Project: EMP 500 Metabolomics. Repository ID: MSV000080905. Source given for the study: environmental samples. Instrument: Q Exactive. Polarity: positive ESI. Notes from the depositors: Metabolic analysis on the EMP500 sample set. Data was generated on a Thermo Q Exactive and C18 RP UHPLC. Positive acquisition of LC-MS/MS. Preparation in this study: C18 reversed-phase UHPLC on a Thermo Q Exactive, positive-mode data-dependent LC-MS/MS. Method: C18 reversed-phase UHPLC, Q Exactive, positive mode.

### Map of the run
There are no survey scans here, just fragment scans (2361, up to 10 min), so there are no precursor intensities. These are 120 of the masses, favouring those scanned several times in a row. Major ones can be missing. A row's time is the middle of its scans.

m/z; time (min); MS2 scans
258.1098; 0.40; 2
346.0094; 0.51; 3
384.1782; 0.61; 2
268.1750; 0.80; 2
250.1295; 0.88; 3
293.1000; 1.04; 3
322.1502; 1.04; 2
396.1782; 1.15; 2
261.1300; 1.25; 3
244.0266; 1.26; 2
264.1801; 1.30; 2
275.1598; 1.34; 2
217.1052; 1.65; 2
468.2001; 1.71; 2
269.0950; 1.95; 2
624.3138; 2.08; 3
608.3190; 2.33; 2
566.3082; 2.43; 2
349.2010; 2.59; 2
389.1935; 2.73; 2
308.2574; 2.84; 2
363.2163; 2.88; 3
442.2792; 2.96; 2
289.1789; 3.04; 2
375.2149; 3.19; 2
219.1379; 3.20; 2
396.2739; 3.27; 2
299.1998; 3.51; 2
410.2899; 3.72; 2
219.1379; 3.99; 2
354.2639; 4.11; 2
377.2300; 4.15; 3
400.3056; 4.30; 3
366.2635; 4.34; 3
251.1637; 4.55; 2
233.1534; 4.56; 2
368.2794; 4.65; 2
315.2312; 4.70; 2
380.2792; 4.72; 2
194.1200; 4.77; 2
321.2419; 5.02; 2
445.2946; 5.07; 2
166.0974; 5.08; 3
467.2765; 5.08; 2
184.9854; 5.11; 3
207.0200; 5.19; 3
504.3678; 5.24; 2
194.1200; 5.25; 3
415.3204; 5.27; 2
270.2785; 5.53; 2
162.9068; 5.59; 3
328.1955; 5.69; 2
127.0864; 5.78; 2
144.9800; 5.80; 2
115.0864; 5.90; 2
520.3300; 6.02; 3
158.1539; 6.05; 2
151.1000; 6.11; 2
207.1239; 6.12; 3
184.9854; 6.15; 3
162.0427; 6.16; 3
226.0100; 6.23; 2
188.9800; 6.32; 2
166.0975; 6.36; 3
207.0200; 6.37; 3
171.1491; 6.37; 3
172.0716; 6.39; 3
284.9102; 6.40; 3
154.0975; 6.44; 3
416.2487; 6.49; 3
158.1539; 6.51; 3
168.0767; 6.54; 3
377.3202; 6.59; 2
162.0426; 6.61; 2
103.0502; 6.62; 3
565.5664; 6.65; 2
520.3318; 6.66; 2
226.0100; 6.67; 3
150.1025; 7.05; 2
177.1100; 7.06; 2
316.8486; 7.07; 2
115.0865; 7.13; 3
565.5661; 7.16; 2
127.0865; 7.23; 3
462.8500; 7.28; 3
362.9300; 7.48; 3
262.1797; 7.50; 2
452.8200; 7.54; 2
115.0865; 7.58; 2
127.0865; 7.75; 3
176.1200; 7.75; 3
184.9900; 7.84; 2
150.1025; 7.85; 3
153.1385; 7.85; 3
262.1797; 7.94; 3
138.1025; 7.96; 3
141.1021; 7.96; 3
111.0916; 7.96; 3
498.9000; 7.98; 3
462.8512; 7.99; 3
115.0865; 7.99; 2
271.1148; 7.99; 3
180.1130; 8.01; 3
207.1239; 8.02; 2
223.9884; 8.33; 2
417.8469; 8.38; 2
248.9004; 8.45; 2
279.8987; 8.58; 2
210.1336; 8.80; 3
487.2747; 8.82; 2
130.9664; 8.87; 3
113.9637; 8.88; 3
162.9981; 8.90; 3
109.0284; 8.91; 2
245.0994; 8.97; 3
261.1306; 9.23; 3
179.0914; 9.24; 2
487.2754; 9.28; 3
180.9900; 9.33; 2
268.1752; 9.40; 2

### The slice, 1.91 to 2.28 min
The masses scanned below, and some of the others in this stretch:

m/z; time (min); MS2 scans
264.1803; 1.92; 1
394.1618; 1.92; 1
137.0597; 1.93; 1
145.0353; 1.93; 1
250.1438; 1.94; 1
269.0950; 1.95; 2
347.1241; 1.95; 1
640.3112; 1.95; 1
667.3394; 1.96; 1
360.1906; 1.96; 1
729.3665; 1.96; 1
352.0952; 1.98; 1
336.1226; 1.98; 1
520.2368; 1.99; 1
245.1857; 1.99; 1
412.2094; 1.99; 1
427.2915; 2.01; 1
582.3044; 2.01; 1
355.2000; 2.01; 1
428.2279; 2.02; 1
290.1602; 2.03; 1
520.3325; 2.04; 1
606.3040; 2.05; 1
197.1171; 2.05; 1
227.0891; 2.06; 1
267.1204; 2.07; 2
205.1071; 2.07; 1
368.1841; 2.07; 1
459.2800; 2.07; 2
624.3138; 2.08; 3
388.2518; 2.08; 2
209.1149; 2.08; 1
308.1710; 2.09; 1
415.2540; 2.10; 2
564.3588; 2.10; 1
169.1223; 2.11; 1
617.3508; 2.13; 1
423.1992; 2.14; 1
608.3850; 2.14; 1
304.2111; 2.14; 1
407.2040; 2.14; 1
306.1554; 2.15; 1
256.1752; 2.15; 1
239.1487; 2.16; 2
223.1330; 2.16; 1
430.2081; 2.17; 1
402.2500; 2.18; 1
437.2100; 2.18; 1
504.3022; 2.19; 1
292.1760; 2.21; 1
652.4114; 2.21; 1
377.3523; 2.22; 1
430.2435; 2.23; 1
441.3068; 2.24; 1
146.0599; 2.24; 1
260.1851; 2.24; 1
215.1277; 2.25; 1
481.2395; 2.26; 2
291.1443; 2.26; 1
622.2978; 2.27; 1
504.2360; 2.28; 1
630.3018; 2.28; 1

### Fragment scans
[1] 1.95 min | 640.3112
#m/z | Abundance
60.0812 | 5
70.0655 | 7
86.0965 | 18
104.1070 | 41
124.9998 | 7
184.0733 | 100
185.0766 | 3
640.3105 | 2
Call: Fragments with one fitting formula: 104.1070 C5H14NO+, 86.0965 C5H12N+, 70.0655 C4H8N+. No confident formula. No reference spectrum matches.

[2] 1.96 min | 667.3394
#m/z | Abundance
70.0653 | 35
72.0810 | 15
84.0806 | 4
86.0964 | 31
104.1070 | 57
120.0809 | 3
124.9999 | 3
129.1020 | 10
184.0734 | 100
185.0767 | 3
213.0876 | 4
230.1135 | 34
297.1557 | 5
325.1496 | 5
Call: Fragments with one fitting formula: 104.1070 C5H14NO+, 86.0964 C5H12N+, 72.0810 C4H10N+, 70.0653 C4H8N+. No confident formula. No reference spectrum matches.

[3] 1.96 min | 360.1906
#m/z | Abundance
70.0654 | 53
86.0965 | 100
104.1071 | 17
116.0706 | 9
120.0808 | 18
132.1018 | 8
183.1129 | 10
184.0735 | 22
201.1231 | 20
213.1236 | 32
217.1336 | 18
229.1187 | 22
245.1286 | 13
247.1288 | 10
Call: Tentatively Phe-Pro-Pro, NC(Cc1ccccc1)C(=O)N1CCCC1C(=O)N1CCCC1C(=O)O or a related isomer (C19H25N3O4, [M+H]+). This scan alone may not settle the call.
Annotated peaks:
70.0654: C4H8N+
86.0965: C5H12N+
104.1071: C5H14NO+
116.0706: C5H10NO2+
120.0808: C8H10N+
132.1018: C6H14NO2+
183.1129: C9H15N2O2+
201.1231: C9H17N2O3+
213.1236: C10H17N2O3+
217.1336: C13H17N2O+
229.1187: C10H17N2O4+
245.1286: C14H17N2O2+

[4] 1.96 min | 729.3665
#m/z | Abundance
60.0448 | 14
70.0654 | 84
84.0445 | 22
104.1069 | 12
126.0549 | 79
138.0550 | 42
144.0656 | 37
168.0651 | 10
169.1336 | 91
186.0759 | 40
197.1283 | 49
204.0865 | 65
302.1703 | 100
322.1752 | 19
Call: Fragments with one fitting formula: 144.0656 C6H10NO3+, 104.1069 C5H14NO+, 84.0445 C4H6NO+, 70.0654 C4H8N+, 60.0448 C2H6NO+. No confident formula. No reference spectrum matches.

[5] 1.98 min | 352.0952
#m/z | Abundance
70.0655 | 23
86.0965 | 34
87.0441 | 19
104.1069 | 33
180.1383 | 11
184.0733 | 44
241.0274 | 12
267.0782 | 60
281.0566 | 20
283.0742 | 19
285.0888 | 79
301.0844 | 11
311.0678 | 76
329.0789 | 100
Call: Fragments with one fitting formula: 104.1069 C5H14NO+, 87.0441 C4H7O2+, 86.0965 C5H12N+, 70.0655 C4H8N+. No confident formula. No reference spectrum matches.

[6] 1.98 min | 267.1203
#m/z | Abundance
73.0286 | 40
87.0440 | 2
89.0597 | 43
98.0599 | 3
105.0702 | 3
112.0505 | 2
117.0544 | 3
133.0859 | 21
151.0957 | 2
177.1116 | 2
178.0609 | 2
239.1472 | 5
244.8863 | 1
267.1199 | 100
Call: Best ion formula, uncertain: C12H20NaO5+. This scan alone may not settle the call.
Annotated peaks:
73.0286: C3H5O2+
87.0440: C4H7O2+
89.0597: C4H9O2+
105.0702: C8H9+
117.0544: C5H9O3+
133.0859: C6H13O3+
177.1116: C8H17O4+ loss of C4H3NaO
267.1199: C12H20NaO5+ (precursor)

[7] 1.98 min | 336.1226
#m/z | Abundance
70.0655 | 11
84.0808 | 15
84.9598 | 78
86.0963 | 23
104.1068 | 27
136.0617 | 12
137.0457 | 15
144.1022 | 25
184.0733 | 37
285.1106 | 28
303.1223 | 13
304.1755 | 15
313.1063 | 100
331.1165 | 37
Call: Reads as calcium adduct ion (CaC14H22N3O4+).

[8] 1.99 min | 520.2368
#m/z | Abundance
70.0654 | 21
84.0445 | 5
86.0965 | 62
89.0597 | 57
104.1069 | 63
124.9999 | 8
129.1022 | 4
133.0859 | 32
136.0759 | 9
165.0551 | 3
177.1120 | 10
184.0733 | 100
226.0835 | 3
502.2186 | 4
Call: Fragments with one fitting formula: 136.0759 C8H10NO+, 104.1069 C5H14NO+, 89.0597 C4H9O2+, 86.0965 C5H12N+, 70.0654 C4H8N+. Formula candidates: C23H38NO12+ 0.47. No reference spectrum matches.

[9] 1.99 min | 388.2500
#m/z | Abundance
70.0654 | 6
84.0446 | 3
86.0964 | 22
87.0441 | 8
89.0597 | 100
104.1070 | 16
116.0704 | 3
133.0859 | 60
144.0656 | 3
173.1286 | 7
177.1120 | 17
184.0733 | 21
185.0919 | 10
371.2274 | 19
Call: Fragments with one fitting formula: 104.1070 C5H14NO+, 89.0597 C4H9O2+, 87.0441 C4H7O2+, 86.0964 C5H12N+, 70.0654 C4H8N+. Formula candidates: C20H38NO4S+ 0.43. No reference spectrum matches.

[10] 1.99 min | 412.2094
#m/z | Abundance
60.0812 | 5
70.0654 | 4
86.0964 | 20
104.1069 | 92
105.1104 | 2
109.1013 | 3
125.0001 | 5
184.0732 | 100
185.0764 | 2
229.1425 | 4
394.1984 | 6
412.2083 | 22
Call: Tentatively the lipid LPC 9:1;O (C17H34NO8P, [M+H]+).
Annotated peaks:
60.0812: C3H10N+
86.0964: C5H12N+
104.1069: C5H14NO+
125.0001: C2H6O4P+
184.0732: C5H15NO4P+
394.1984: C17H33NO7P+ loss of H2O
412.2083: C17H35NO8P+ (precursor)

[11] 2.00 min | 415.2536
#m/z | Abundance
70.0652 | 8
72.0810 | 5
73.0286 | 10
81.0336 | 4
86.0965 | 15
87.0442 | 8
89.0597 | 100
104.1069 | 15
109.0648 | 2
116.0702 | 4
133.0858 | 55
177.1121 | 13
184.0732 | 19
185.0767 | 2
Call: Fragments with one fitting formula: 104.1069 C5H14NO+, 89.0597 C4H9O2+, 87.0442 C4H7O2+, 86.0965 C5H12N+, 73.0286 C3H5O2+, 70.0652 C4H8N+. Formula candidates: C19H35N4O6+ 0.09. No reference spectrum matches.

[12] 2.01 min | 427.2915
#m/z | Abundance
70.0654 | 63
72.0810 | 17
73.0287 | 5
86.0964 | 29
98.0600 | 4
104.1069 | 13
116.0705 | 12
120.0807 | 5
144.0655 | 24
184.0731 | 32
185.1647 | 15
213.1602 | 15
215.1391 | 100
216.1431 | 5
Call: Fragments with one fitting formula: 144.0655 C6H10NO3+, 116.0705 C5H10NO2+, 104.1069 C5H14NO+, 86.0964 C5H12N+, 73.0287 C3H5O2+, 72.0810 C4H10N+, 70.0654 C4H8N+. No confident formula. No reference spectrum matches.

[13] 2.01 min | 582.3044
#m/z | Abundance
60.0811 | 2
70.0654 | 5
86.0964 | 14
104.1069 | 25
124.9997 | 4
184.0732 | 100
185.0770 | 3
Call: Fragments with one fitting formula: 104.1069 C5H14NO+, 86.0964 C5H12N+. No confident formula. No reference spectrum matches.

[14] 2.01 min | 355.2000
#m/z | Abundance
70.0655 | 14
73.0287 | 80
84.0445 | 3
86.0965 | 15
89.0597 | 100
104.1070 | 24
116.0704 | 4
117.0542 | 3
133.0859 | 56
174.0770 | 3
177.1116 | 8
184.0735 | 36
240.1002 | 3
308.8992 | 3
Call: Fragments with one fitting formula: 104.1070 C5H14NO+, 89.0597 C4H9O2+, 86.0965 C5H12N+, 73.0287 C3H5O2+, 70.0655 C4H8N+. No confident formula. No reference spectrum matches.

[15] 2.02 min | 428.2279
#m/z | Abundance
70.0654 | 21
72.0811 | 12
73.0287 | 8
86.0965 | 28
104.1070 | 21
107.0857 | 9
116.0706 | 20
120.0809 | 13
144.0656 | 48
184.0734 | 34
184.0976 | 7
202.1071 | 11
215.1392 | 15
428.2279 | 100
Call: Fragments with one fitting formula: 144.0656 C6H10NO3+, 120.0809 C8H10N+, 116.0706 C5H10NO2+, 107.0857 C8H11+, 104.1070 C5H14NO+, 86.0965 C5H12N+, 73.0287 C3H5O2+, 72.0811 C4H10N+, 70.0654 C4H8N+. No confident formula. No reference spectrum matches.

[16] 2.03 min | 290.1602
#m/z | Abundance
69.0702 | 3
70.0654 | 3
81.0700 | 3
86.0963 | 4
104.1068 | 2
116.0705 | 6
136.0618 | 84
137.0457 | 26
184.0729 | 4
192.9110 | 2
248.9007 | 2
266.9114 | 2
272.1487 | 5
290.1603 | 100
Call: Best ion formula, uncertain: C14H20N5O2+.
Annotated peaks:
69.0702: C5H9+
86.0963: C5H12N+
116.0705: C5H10NO2+
136.0618: C5H6N5+
137.0457: C5H5N4O+
290.1603: C14H20N5O2+ (precursor)

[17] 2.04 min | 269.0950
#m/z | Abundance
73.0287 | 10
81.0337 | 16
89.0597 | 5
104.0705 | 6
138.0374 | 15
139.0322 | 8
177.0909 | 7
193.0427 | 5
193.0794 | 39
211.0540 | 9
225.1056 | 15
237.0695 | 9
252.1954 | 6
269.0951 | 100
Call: Ion C12H17N2O3S+, likely [M+H]+ of C12H16N2O3S; structure open.
Annotated peaks:
73.0287: C3H5O2+
81.0337: C5H5O+
104.0705: C4H10NO2+
138.0374: C7H8NS+
139.0322: C6H7N2S+
177.0909: C11H13O2+ loss of CH4N2OS
193.0427: C9H9N2OS+ loss of C3H8O2
193.0794: C10H13N2S+ loss of C2H4O3
211.0540: C9H11N2O2S+ loss of C3H6O
225.1056: C11H17N2OS+ loss of CO2
237.0695: C11H13N2O2S+ loss of CH4O
269.0951: C12H17N2O3S+ (precursor)

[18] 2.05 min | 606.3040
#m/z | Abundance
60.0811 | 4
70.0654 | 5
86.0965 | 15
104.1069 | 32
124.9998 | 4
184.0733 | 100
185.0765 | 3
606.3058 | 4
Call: Best ion formula, uncertain: C28H49NO11P+.
Annotated peaks:
70.0654: C4H8N+
86.0965: C5H12N+
104.1069: C5H14NO+
124.9998: C2H6O4P+
184.0733: C5H15NO4P+
606.3058: C28H49NO11P+ (precursor)

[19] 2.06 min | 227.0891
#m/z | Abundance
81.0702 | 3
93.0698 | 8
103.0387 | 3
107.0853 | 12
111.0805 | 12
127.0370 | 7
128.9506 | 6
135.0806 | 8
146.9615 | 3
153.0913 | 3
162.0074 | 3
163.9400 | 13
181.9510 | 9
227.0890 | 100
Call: Fragments with one fitting formula: 111.0805 C7H11O+, 103.0387 C4H7O3+, 81.0702 C6H9+. No confident formula. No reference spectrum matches.

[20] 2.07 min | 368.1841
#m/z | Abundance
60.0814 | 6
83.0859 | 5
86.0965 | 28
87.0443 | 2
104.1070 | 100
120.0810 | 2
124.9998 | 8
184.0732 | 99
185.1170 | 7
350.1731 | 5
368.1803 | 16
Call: Formula candidates: C22H26NO4+ 0.87; C15H31NO7P+ 0.11. If C22H26NO4+: assigned ions: 350.1731 C22H24NO3+, 185.1170 C10H17O3+, 104.1070 C5H14NO+, 86.0965 C5H12N+, 83.0859 C6H11+, 60.0814 C3H10N+. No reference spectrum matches.

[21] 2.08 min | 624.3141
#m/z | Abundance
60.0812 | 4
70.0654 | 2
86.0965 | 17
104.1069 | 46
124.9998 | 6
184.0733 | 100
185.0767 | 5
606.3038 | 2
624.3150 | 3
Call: Best ion formula, uncertain: C28H51NO12P+.
Annotated peaks:
60.0812: C3H10N+
86.0965: C5H12N+
104.1069: C5H14NO+
124.9998: C2H6O4P+
184.0733: C5H15NO4P+
624.3150: C28H51NO12P+ (precursor)

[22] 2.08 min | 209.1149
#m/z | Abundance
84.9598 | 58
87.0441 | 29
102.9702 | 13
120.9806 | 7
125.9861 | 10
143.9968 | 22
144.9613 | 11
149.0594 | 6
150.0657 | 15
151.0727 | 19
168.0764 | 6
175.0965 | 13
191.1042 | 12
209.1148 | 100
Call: Best ion formula, uncertain: C10H18NaO3+. Another ion of the same compound would help confirm this.

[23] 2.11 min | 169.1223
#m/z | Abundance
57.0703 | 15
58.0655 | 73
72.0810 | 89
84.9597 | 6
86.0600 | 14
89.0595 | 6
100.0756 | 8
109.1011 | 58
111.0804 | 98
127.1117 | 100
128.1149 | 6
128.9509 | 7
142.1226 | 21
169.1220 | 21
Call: Ion C10H17O2+, likely [M+H]+ of C10H16O2; structure open. This scan alone may not settle the call.
Annotated peaks:
57.0703: C4H9+
109.1011: C8H13+ loss of C2H4O2
111.0804: C7H11O+ loss of C3H6O
127.1117: C8H15O+ loss of C2H2O
169.1220: C10H17O2+ (precursor)
Candidates for C10H16O2 [M+H]+, with the chance of each:
2-methyl-2-(2-oxopropyl)cyclohexan-1-one, CC(=O)CC1(C)CCCCC1=O, p=0.04
4,5-dimethyloct-4-ene-2,7-dione, CC(=O)CC(C)=C(C)CC(C)=O, p=0.04
1-(2,5-dimethyl-3,4-dihydropyran-2-yl)propan-2-one, CC(=O)CC1(C)CCC(C)=CO1, p=0.03
4-methylnon-3-ene-2,8-dione, CC(=O)C=C(C)CCCC(C)=O, p=0.03
not listed, p=0.86

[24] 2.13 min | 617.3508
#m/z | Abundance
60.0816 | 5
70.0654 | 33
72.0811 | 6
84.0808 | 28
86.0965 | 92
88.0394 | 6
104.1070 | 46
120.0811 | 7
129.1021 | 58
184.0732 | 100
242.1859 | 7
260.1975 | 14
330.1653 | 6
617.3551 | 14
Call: Fragments with one fitting formula: 120.0811 C8H10N+, 104.1070 C5H14NO+, 88.0394 C3H6NO2+, 86.0965 C5H12N+, 84.0808 C5H10N+, 72.0811 C4H10N+, 70.0654 C4H8N+. No confident formula. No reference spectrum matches.

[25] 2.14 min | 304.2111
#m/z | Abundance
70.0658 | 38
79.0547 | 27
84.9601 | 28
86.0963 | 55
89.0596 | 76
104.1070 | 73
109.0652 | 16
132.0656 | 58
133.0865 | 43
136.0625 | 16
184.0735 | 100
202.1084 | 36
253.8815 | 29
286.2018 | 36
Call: Losses from the precursor: H2O to 286.2018. Fragments with one fitting formula: 133.0865 C6H13O3+, 132.0656 C5H10NO3+, 104.1070 C5H14NO+, 89.0596 C4H9O2+, 86.0963 C5H12N+, 79.0547 C6H7+, 70.0658 C4H8N+. No confident formula. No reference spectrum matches.

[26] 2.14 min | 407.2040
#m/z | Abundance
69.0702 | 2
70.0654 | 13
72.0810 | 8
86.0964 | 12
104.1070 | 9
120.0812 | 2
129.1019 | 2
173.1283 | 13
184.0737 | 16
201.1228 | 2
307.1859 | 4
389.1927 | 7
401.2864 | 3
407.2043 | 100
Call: Losses from the precursor: H2O to 389.1927. Fragments with one fitting formula: 120.0812 C8H10N+, 104.1070 C5H14NO+, 86.0964 C5H12N+, 72.0810 C4H10N+, 70.0654 C4H8N+, 69.0702 C5H9+. No confident formula. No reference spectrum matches.

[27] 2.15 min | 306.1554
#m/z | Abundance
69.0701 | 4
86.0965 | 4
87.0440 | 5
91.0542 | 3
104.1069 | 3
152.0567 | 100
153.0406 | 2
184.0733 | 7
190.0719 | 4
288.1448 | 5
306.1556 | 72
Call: No confident formula. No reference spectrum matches.

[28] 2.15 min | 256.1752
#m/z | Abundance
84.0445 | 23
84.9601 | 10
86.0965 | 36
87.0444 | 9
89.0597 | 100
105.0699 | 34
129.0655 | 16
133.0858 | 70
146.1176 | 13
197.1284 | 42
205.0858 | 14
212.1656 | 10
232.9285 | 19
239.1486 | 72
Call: Best ion formula, uncertain: C10H26NO6+.
Annotated peaks:
84.0445: C4H6NO+
86.0965: C5H12N+
87.0444: C4H7O2+
89.0597: C4H9O2+
105.0699: C8H9+
133.0858: C6H13O3+
146.1176: C7H16NO2+
239.1486: C10H23O6+ loss of NH3
Candidates for C10H22O6 [M+NH4]+, with the chance of each:
pentaethylene glycol, OCCOCCOCCOCCOCCO, p=0.22
not listed, p=0.78

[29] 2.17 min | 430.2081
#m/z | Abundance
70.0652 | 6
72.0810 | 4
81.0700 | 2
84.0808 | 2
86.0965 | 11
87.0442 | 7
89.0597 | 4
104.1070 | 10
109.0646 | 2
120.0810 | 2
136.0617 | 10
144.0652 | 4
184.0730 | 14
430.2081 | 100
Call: Fragments with one fitting formula: 144.0652 C6H10NO3+, 120.0810 C8H10N+, 104.1070 C5H14NO+, 89.0597 C4H9O2+, 87.0442 C4H7O2+, 86.0965 C5H12N+, 84.0808 C5H10N+, 81.0700 C6H9+, 72.0810 C4H10N+, 70.0652 C4H8N+. No confident formula. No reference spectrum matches.

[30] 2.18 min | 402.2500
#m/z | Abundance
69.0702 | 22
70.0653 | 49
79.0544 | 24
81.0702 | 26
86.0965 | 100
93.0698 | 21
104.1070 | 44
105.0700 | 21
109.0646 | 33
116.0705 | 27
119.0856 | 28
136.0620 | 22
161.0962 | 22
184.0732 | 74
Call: Fragments with one fitting formula: 119.0856 C9H11+, 116.0705 C5H10NO2+, 105.0700 C8H9+, 104.1070 C5H14NO+, 93.0698 C7H9+, 86.0965 C5H12N+, 81.0702 C6H9+, 79.0544 C6H7+, 70.0653 C4H8N+, 69.0702 C5H9+. No confident formula. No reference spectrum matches.

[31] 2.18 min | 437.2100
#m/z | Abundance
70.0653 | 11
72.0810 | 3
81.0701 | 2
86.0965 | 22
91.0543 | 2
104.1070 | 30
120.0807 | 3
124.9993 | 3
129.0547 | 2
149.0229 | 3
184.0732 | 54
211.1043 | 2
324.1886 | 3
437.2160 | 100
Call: Fragments with one fitting formula: 120.0807 C8H10N+, 104.1070 C5H14NO+, 86.0965 C5H12N+, 72.0810 C4H10N+, 70.0653 C4H8N+. No confident formula. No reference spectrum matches.

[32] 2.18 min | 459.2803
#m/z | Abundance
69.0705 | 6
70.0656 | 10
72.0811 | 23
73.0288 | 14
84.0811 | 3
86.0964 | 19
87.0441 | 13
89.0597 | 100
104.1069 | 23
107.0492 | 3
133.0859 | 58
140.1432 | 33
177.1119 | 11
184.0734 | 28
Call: Fragments with one fitting formula: 140.1432 C9H18N+, 104.1069 C5H14NO+, 89.0597 C4H9O2+, 87.0441 C4H7O2+, 86.0964 C5H12N+, 73.0288 C3H5O2+, 72.0811 C4H10N+, 70.0656 C4H8N+, 69.0705 C5H9+. Formula candidates: C21H39N4O7+ 0.12. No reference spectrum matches.

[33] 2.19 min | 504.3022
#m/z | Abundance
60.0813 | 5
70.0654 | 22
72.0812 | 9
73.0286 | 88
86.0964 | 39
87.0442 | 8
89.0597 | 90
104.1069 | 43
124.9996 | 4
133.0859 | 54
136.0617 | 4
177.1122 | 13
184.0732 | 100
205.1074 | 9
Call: Fragments with one fitting formula: 104.1069 C5H14NO+, 89.0597 C4H9O2+, 87.0442 C4H7O2+, 86.0964 C5H12N+, 73.0286 C3H5O2+, 72.0812 C4H10N+, 70.0654 C4H8N+. No confident formula. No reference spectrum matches.

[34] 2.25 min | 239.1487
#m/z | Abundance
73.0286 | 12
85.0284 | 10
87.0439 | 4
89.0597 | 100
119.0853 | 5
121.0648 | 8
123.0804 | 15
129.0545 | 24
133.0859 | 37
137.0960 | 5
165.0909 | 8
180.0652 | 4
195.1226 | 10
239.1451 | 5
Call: Likely pentaethylene glycol, OCCOCCOCCOCCOCCO (C10H22O6, [M+H]+).
Annotated peaks:
73.0286: C3H5O2+
85.0284: C4H5O2+
87.0439: C4H7O2+
89.0597: C4H9O2+ from *CCOCCO
119.0853: C9H11+
121.0648: C8H9O+
123.0804: C8H11O+
129.0545: C6H9O3+
133.0859: C6H13O3+ from *CCOCCOCCO
137.0960: C9H13O+
195.1226: C8H19O5+ loss of C2H4O
Candidates for C10H22O6 [M+H]+, with the chance of each:
pentaethylene glycol, OCCOCCOCCOCCOCCO, p=0.76
not listed, p=0.24

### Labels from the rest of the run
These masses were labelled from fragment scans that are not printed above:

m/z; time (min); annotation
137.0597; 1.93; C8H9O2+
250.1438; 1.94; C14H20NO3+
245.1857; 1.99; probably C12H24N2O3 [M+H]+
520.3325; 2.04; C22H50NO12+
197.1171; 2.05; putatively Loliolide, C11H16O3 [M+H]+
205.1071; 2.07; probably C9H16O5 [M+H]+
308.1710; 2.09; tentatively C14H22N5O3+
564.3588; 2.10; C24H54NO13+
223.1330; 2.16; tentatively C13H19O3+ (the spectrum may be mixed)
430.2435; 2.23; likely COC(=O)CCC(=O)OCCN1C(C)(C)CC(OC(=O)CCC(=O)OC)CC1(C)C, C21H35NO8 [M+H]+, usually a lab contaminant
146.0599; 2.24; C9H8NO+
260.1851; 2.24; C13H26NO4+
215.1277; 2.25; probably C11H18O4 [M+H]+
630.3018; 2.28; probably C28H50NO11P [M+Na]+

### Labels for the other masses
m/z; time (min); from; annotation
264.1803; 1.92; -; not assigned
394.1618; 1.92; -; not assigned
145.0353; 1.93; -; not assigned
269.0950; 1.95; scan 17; probably C12H16N2O3S [M+H]+
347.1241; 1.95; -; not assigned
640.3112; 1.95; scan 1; not assigned
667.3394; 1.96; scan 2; not assigned
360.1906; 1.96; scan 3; tentatively Phe-Pro-Pro or an isomer, C19H25N3O4 [M+H]+
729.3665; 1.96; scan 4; not assigned
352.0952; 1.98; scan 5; not assigned
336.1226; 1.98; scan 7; probably a calcium adduct ion
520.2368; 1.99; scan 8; not assigned
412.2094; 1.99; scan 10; tentatively LPC 9:1;O, C17H34NO8P [M+H]+
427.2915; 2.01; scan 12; not assigned
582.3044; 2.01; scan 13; not assigned
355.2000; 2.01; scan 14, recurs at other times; not assigned (perhaps background, or a peak's tail)
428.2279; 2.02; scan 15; not assigned
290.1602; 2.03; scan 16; tentatively C14H20N5O2+
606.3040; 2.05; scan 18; tentatively C28H49NO11P+
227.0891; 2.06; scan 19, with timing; probably [M+Na]+ of the molecule that gives 205.1071 (C9H16O5)
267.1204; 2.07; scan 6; tentatively C12H20NaO5+
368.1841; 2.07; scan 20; not assigned
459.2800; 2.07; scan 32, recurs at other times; not assigned (perhaps background, or a peak's tail)
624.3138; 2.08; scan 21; tentatively C28H51NO12P+
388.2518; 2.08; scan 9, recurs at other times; not assigned (perhaps background, or a peak's tail)
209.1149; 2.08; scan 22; tentatively C10H18NaO3+
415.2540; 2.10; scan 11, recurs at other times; not assigned (perhaps background, or a peak's tail)
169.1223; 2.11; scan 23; probably C10H16O2 [M+H]+
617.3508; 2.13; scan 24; not assigned
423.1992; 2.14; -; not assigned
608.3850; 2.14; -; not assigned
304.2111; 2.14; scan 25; not assigned
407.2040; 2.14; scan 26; not assigned
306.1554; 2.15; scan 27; not assigned
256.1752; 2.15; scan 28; tentatively C10H26NO6+
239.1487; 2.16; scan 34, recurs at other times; likely pentaethylene glycol, C10H22O6 [M+H]+, usually a lab contaminant (perhaps background, or a peak's tail)
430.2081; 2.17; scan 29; not assigned
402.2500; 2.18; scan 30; not assigned
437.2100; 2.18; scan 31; not assigned
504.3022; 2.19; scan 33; not assigned
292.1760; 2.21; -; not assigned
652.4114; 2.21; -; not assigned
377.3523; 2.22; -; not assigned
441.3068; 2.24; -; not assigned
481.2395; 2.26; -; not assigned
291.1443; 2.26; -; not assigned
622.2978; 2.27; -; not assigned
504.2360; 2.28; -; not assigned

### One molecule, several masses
- At 2.07 min, 2 masses probably come from one molecule, C9H16O5: 205.1071 [M+H]+ and 227.0891 [M+Na]+.